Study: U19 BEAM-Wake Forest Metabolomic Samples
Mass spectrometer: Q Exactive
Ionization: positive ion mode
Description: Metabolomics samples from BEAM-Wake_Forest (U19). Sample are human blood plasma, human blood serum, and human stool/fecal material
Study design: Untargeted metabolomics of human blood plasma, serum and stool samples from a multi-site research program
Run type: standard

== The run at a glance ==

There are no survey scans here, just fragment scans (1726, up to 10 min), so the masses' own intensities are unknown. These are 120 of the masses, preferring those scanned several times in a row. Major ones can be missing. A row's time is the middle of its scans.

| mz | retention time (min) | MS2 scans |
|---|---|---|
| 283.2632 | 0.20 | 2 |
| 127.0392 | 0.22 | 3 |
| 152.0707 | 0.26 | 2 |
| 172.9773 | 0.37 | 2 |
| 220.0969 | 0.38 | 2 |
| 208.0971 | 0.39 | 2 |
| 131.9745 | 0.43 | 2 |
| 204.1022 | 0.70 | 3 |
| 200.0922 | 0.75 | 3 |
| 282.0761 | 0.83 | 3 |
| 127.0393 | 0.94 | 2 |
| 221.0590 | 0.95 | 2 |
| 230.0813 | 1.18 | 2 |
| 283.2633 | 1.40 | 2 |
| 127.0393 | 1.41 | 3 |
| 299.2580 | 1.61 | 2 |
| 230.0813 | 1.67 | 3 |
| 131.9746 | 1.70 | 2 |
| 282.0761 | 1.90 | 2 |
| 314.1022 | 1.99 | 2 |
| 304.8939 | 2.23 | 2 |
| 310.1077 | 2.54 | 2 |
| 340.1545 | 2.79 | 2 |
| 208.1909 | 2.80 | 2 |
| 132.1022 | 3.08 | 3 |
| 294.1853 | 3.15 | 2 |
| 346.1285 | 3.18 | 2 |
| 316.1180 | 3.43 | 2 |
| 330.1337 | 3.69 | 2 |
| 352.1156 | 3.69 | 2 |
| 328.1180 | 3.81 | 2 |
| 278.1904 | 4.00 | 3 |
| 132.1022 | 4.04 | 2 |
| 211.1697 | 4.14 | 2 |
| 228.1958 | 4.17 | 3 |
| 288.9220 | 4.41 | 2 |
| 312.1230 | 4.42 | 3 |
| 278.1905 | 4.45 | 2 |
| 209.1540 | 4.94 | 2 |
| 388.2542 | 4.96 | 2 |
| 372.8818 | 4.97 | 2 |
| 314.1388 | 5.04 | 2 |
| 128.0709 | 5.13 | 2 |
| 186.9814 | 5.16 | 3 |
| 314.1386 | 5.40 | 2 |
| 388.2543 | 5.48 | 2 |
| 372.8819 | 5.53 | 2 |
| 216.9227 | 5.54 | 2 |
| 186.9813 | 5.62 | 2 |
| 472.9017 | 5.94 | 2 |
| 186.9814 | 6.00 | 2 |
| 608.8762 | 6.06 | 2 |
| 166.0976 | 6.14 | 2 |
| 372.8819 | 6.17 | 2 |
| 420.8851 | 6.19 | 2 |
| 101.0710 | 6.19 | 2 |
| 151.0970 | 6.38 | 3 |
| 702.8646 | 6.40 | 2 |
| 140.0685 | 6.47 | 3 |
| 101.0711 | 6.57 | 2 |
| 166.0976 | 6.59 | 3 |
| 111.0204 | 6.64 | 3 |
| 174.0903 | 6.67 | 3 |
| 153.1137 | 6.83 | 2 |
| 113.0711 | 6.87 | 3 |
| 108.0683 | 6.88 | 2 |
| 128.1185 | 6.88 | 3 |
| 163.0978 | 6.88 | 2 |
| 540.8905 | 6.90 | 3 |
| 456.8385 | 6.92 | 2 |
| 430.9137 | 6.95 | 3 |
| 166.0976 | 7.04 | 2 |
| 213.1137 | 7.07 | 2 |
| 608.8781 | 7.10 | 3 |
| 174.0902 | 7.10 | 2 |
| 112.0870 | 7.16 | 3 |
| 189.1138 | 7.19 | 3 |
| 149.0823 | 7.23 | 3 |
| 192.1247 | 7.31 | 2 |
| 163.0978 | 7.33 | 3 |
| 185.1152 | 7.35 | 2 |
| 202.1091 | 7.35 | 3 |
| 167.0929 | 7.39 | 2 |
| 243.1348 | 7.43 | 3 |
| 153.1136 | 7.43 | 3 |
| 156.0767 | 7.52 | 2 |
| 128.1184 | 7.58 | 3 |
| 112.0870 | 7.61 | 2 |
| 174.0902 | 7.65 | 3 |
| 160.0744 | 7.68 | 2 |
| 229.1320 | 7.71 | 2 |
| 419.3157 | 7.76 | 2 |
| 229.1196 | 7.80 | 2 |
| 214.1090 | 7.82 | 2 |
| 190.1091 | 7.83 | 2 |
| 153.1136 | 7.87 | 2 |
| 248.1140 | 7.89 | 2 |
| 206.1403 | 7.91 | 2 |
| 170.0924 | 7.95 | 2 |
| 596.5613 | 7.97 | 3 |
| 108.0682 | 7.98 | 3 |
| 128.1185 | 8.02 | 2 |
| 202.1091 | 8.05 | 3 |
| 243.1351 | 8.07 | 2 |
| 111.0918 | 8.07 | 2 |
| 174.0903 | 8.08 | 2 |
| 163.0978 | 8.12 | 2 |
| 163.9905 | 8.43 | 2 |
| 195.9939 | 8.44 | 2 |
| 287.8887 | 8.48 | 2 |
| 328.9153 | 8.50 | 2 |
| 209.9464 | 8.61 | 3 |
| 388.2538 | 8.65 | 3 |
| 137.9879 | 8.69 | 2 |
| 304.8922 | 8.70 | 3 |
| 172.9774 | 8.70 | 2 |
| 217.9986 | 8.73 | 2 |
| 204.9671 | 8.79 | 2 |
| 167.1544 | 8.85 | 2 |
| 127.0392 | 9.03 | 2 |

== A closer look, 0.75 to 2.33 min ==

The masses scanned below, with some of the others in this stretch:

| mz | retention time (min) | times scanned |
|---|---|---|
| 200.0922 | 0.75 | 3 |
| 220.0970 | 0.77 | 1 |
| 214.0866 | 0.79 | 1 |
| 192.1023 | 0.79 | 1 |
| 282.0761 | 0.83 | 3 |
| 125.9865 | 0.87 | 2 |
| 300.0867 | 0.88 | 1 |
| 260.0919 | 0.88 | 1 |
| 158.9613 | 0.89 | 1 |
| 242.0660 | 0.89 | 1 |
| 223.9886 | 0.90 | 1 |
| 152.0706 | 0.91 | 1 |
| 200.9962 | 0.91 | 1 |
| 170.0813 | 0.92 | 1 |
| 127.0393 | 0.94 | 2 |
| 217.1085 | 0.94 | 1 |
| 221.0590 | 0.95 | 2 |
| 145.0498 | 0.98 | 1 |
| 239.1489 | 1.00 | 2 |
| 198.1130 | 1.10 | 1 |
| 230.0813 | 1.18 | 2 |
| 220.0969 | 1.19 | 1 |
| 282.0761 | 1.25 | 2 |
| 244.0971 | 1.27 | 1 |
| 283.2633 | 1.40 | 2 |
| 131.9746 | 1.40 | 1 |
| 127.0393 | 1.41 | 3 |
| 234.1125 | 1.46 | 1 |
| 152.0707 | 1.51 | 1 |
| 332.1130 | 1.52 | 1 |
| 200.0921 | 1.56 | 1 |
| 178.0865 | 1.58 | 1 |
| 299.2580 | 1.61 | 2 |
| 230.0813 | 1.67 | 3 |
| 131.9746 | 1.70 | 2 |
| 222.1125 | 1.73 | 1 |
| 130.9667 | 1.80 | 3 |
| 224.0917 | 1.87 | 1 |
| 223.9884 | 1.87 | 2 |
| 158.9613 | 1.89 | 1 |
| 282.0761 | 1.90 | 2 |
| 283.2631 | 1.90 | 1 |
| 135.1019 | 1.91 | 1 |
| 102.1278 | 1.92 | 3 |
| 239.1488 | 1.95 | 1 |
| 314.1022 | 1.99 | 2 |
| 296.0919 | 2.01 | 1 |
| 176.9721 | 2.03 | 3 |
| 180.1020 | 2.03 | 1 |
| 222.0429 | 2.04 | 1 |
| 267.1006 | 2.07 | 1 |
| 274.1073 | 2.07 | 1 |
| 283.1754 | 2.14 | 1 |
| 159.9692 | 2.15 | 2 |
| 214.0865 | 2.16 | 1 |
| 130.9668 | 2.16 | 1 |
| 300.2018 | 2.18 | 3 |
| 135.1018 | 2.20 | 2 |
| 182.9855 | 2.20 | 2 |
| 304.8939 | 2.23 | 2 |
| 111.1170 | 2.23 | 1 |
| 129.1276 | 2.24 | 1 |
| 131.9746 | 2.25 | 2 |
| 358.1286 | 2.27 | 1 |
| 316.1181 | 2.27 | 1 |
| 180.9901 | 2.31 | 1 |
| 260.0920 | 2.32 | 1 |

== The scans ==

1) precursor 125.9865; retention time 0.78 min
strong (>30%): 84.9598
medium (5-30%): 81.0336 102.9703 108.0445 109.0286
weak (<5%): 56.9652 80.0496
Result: Probably not a sample metabolite as such: calcium adduct ion, CaC3H4NO2+. (p = 0.65)

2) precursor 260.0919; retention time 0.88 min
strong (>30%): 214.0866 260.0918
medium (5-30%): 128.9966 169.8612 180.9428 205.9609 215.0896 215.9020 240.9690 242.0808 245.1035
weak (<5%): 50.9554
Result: Precursor loses H2O to 242.0808, CH2O2 to 214.0866. Ion formula probably C14H14NO4+. Another ion of the same compound would help confirm this. (p = 0.61)

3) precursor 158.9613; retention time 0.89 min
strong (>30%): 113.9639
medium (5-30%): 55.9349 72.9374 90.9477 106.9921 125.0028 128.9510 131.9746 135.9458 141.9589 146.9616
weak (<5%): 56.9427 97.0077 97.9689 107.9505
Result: Likely salt cluster ion. (p = 0.80)

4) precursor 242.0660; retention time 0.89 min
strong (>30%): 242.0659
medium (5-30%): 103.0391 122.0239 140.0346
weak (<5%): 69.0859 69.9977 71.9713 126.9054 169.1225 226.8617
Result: Fragments with one fitting formula: 140.0346 C6H6NO3+, 103.0391 C4H7O3+. Tentative formulas, best first: C10H12NO6+, score 0.81. The first would be C10H11NO6 as [M+H]+.

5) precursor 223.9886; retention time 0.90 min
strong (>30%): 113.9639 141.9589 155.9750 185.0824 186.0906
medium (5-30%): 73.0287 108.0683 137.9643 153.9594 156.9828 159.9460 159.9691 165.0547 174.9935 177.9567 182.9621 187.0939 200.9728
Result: Likely inorganic or metal-containing ion. (p = 0.80)

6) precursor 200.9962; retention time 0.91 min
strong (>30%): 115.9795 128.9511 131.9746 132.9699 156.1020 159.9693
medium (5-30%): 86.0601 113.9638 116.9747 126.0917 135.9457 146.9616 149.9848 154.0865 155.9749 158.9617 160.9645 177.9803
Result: Likely inorganic or metal-containing ion. (p = 0.80)

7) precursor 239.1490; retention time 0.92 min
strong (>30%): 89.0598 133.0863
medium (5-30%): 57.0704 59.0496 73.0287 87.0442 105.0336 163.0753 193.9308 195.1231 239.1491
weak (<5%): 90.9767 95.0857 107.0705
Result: Tentatively pentaethylene glycol, OCCOCCOCCOCCOCCO (C10H22O6, [M+H]+). (p = 0.59). Likely class: Organooxygen compounds.
Ranked candidates for C10H22O6 [M+H]+:
- pentaethylene glycol, OCCOCCOCCOCCOCCO: 0.59
- none of these: 0.41

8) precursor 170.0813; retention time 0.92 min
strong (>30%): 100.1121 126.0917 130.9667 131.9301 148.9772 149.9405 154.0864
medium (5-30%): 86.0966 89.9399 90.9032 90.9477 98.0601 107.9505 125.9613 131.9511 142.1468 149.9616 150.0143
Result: Precursor loses CO2 to 126.0917. Ion formula C8H12NO3+; adduct and structure open. A better scan would help confirm this. Some main peaks are unassigned, so the spectrum may be mixed.

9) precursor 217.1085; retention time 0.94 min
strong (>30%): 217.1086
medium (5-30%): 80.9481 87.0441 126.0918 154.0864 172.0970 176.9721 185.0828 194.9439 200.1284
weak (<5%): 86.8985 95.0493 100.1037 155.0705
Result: Precursor loses CH4O to 185.0828. Fragments with one fitting formula: 155.0705 C8H11O3+, 154.0864 C8H12NO2+, 95.0493 C6H7O+, 87.0441 C4H7O2+.

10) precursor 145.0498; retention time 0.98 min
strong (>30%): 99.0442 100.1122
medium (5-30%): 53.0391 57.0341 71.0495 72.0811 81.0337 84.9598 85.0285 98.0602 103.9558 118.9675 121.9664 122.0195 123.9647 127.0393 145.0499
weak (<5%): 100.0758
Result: Ion formula C6H9O4+; adduct and structure open. (p = 1.00)

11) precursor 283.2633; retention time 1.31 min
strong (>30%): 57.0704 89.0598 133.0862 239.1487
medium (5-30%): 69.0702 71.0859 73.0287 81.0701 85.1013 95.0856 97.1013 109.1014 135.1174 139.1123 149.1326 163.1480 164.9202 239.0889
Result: Ion formula C18H35O2+; adduct and structure open. (p = 1.00)

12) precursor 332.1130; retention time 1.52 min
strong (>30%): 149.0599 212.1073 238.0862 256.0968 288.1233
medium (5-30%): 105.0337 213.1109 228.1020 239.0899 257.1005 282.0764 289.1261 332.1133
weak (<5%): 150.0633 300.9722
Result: Precursor loses CO2 to 288.1233. Ion formula probably C17H18NO6+. (p = 0.85)

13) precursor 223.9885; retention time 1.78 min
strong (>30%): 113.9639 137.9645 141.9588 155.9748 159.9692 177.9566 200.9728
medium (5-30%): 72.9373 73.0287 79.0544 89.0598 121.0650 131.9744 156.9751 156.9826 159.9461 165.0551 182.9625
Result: Likely inorganic or metal-containing ion. (p = 0.80)

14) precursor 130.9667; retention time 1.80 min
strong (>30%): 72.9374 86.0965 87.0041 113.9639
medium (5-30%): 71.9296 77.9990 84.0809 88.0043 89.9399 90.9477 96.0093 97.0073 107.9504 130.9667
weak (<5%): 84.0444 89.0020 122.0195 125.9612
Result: Probably not a sample metabolite as such: iron adduct ion, FeC2H5NO2+. A better scan would help confirm this. (p = 0.95)

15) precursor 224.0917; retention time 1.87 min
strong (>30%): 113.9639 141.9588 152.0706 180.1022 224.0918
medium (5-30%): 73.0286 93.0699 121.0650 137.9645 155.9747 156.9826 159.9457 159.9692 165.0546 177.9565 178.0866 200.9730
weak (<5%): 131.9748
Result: Precursor loses CO2 to 180.1022, CH2O2 to 178.0866. Ion formula probably C11H14NO4+.

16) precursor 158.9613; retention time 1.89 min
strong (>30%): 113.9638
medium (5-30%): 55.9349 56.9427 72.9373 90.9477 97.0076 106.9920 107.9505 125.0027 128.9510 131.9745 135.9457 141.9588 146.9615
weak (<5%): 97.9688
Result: Likely salt cluster ion. (p = 0.80)

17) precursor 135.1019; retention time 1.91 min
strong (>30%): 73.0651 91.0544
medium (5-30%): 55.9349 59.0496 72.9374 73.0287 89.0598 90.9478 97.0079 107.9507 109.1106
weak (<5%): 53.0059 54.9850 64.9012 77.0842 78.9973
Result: Precursor loses C2H6O to 89.0598. Tentatively 2-(2-Ethoxyethoxy)ethanol, CCOCCOCCO (C6H14O3, [M+H]+). (p = 0.50). Likely class: Organooxygen compounds.
Ranked candidates for C6H14O3 [M+H]+:
- 2-(2-Ethoxyethoxy)ethanol, CCOCCOCCO: 0.50
- none of these: 0.50

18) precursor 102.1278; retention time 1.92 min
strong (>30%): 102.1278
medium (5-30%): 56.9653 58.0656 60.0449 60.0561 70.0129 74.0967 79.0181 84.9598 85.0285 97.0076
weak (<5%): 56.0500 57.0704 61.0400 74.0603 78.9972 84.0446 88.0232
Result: Precursor loses C2H4 to 74.0967, C2H7N to 57.0704. Fragments: 74.0967 C4H12N+, 58.0656 C3H8N+, 57.0704 C4H9+. C6H16N+; most likely C6H15N as [M+H]+. No structure assigned.

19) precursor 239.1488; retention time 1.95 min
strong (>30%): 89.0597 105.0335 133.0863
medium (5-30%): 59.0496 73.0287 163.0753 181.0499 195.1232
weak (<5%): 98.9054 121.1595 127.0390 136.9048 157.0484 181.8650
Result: Tentatively pentaethylene glycol, OCCOCCOCCOCCOCCO (C10H22O6, [M+H]+). (p = 0.54). Likely class: Organooxygen compounds.
Ranked candidates for C10H22O6 [M+H]+:
- pentaethylene glycol, OCCOCCOCCOCCOCCO: 0.54
- none of these: 0.46

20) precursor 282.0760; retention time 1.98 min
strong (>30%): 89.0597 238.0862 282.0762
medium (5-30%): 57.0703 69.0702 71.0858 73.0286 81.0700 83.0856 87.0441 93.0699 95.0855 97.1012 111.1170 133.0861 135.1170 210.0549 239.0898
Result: Precursor loses CO2 to 238.0862. Ion formula probably C16H12NO4+. A better scan would help confirm this.

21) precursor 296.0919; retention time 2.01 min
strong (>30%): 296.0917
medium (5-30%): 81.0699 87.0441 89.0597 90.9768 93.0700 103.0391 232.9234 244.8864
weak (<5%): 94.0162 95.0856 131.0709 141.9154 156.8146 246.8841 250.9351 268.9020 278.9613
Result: Ion formula C17H14NO4+; adduct and structure open. Another ion of the same compound would help confirm this.

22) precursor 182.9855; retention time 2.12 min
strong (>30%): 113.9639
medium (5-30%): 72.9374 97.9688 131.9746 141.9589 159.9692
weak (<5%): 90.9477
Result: Likely inorganic or metal-containing ion. (p = 0.80)

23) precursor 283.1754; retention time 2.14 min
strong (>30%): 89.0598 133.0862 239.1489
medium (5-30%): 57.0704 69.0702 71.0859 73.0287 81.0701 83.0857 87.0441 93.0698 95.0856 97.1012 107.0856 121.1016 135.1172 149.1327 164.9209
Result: Fragments: 133.0862 C6H13O3+, 89.0598 C4H9O2+. [M+H]+ of C12H26O7; probably Hexaethylene glycol, OCCOCCOCCOCCOCCOCCO or a near isomer. (p = 0.80). Likely class: Organooxygen compounds.
Ranked candidates for C12H26O7 [M+H]+:
- Hexaethylene glycol, OCCOCCOCCOCCOCCOCCO: 0.41
- none of these: 0.59

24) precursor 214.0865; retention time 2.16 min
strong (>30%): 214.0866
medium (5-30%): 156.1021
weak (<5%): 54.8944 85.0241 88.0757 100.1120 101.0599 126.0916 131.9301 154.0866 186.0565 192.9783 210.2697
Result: Precursor loses C2H4 to 186.0565. Ion formula probably C13H12NO2+. A better scan would help confirm this.

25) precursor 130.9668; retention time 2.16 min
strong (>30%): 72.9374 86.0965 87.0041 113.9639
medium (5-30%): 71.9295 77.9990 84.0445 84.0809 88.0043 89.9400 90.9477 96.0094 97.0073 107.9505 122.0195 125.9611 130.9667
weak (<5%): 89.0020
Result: Probably not a sample metabolite as such: iron adduct ion, FeC2H5NO2+. A better scan would help confirm this. (p = 0.95)

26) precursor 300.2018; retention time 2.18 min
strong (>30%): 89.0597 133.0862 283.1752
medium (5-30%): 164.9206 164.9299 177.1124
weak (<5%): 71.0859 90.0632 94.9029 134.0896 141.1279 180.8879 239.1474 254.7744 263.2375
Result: Precursor loses NH3 to 283.1752. Tentatively Hexaethylene glycol, OCCOCCOCCOCCOCCOCCO (C12H26O7, [M+NH4]+). (p = 0.66). Likely class: Organooxygen compounds.
Ranked candidates for C12H26O7 [M+NH4]+:
- Hexaethylene glycol, OCCOCCOCCOCCOCCOCCO: 0.66
- none of these: 0.34

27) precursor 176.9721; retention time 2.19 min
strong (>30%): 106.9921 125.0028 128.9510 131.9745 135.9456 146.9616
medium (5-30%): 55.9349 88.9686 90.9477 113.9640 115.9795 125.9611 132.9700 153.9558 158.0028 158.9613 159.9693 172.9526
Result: Likely inorganic or metal-containing ion. (p = 0.80)

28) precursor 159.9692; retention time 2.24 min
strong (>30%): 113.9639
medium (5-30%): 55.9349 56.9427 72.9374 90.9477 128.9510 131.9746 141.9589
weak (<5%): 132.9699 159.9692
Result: Likely inorganic or metal-containing ion. (p = 0.80)

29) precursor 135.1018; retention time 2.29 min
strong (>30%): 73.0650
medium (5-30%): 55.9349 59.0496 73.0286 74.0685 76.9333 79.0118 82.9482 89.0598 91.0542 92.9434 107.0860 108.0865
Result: Precursor loses C2H6O to 89.0598. Likely 2-(2-Ethoxyethoxy)ethanol, CCOCCOCCO (C6H14O3, [M+H]+). (p = 0.77). Likely class: Organooxygen compounds. A better scan would help confirm this.
Ranked candidates for C6H14O3 [M+H]+:
- 2-(2-Ethoxyethoxy)ethanol, CCOCCOCCO: 0.77
- none of these: 0.23

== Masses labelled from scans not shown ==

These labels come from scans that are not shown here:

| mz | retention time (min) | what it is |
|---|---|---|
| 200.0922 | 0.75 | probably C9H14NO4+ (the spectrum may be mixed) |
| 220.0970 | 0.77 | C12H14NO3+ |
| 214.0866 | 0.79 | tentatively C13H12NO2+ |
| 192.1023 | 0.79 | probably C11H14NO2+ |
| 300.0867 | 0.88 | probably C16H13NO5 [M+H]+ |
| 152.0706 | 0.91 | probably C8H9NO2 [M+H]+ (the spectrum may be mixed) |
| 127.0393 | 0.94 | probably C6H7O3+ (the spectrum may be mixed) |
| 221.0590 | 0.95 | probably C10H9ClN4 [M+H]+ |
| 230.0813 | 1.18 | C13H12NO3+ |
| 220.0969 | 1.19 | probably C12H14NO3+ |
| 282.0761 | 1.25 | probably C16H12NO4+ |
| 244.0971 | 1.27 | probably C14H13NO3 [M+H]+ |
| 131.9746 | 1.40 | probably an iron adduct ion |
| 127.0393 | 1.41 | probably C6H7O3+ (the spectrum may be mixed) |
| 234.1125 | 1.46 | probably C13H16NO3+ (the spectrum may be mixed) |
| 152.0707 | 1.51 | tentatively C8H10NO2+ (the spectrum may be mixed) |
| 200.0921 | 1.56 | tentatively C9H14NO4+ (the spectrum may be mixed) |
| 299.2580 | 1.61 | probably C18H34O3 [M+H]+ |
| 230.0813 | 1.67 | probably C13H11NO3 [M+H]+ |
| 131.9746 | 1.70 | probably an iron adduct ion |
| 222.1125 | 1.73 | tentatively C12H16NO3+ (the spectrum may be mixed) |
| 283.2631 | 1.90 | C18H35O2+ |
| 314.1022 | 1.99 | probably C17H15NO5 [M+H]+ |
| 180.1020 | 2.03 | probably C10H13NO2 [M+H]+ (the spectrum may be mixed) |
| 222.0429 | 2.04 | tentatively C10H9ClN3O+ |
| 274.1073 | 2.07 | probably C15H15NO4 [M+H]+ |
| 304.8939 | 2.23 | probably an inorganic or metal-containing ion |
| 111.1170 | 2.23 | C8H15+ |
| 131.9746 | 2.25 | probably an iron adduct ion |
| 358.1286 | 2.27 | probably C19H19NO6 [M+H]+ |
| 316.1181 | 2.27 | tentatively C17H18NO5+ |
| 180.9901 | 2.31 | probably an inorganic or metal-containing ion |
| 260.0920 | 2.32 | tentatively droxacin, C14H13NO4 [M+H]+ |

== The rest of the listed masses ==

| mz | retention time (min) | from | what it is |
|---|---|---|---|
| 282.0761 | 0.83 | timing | probably [M+H-H2O]+ of the molecule that gives 300.0867 (C16H13NO5) |
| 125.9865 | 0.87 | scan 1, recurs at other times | probably a calcium adduct ion (perhaps background, or a peak's tail) |
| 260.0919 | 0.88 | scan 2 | tentatively C14H14NO4+ |
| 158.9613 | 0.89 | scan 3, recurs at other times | probably a salt cluster ion (perhaps background, or a peak's tail) |
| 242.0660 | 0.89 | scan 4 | unlabelled |
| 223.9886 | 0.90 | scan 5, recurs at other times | probably an inorganic or metal-containing ion (perhaps background, or a peak's tail) |
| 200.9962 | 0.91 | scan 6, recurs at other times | probably an inorganic or metal-containing ion (perhaps background, or a peak's tail) |
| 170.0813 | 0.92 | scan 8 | probably C8H12NO3+ (the spectrum may be mixed) |
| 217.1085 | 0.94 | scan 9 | unlabelled |
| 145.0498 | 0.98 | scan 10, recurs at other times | C6H9O4+ (perhaps background, or a peak's tail) |
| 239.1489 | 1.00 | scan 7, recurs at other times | tentatively pentaethylene glycol, C10H22O6 [M+H]+, usually a lab contaminant (perhaps background, or a peak's tail) |
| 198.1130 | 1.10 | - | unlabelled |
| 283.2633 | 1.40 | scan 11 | C18H35O2+ |
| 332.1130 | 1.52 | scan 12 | tentatively C17H18NO6+ |
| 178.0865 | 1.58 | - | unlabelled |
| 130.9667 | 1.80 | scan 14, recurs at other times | probably an iron adduct ion (perhaps background, or a peak's tail) |
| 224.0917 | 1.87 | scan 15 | tentatively C11H14NO4+ |
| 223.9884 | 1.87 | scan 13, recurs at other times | probably an inorganic or metal-containing ion (perhaps background, or a peak's tail) |
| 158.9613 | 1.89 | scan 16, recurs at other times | probably a salt cluster ion (perhaps background, or a peak's tail) |
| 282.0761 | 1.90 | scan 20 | tentatively C16H12NO4+ |
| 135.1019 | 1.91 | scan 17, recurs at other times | tentatively 2-(2-Ethoxyethoxy)ethanol, C6H14O3 [M+H]+, usually a lab contaminant (perhaps background, or a peak's tail) |
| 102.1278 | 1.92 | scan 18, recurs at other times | probably C6H15N [M+H]+ (perhaps background, or a peak's tail) |
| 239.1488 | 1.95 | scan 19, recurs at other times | tentatively pentaethylene glycol, C10H22O6 [M+H]+, usually a lab contaminant (perhaps background, or a peak's tail) |
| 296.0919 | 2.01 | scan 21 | probably C17H14NO4+ |
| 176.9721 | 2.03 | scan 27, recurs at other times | probably an inorganic or metal-containing ion (perhaps background, or a peak's tail) |
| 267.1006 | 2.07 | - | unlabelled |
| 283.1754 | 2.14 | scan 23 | likely Hexaethylene glycol or an isomer, C12H26O7 [M+H]+, usually a lab contaminant |
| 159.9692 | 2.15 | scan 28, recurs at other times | probably an inorganic or metal-containing ion (perhaps background, or a peak's tail) |
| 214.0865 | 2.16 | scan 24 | tentatively C13H12NO2+ |
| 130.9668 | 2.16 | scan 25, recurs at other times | probably an iron adduct ion (perhaps background, or a peak's tail) |
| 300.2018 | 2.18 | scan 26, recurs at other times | tentatively Hexaethylene glycol, C12H26O7 [M+NH4]+, usually a lab contaminant (perhaps background, or a peak's tail) |
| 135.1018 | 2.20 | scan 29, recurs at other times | likely 2-(2-Ethoxyethoxy)ethanol, C6H14O3 [M+H]+, usually a lab contaminant (perhaps background, or a peak's tail) |
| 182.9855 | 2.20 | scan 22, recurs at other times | probably an inorganic or metal-containing ion (perhaps background, or a peak's tail) |
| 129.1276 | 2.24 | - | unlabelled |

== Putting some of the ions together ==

- At 0.88 min, 2 masses probably come from one molecule, C16H13NO5: 300.0867 [M+H]+ and 282.0761 [M+H-H2O]+.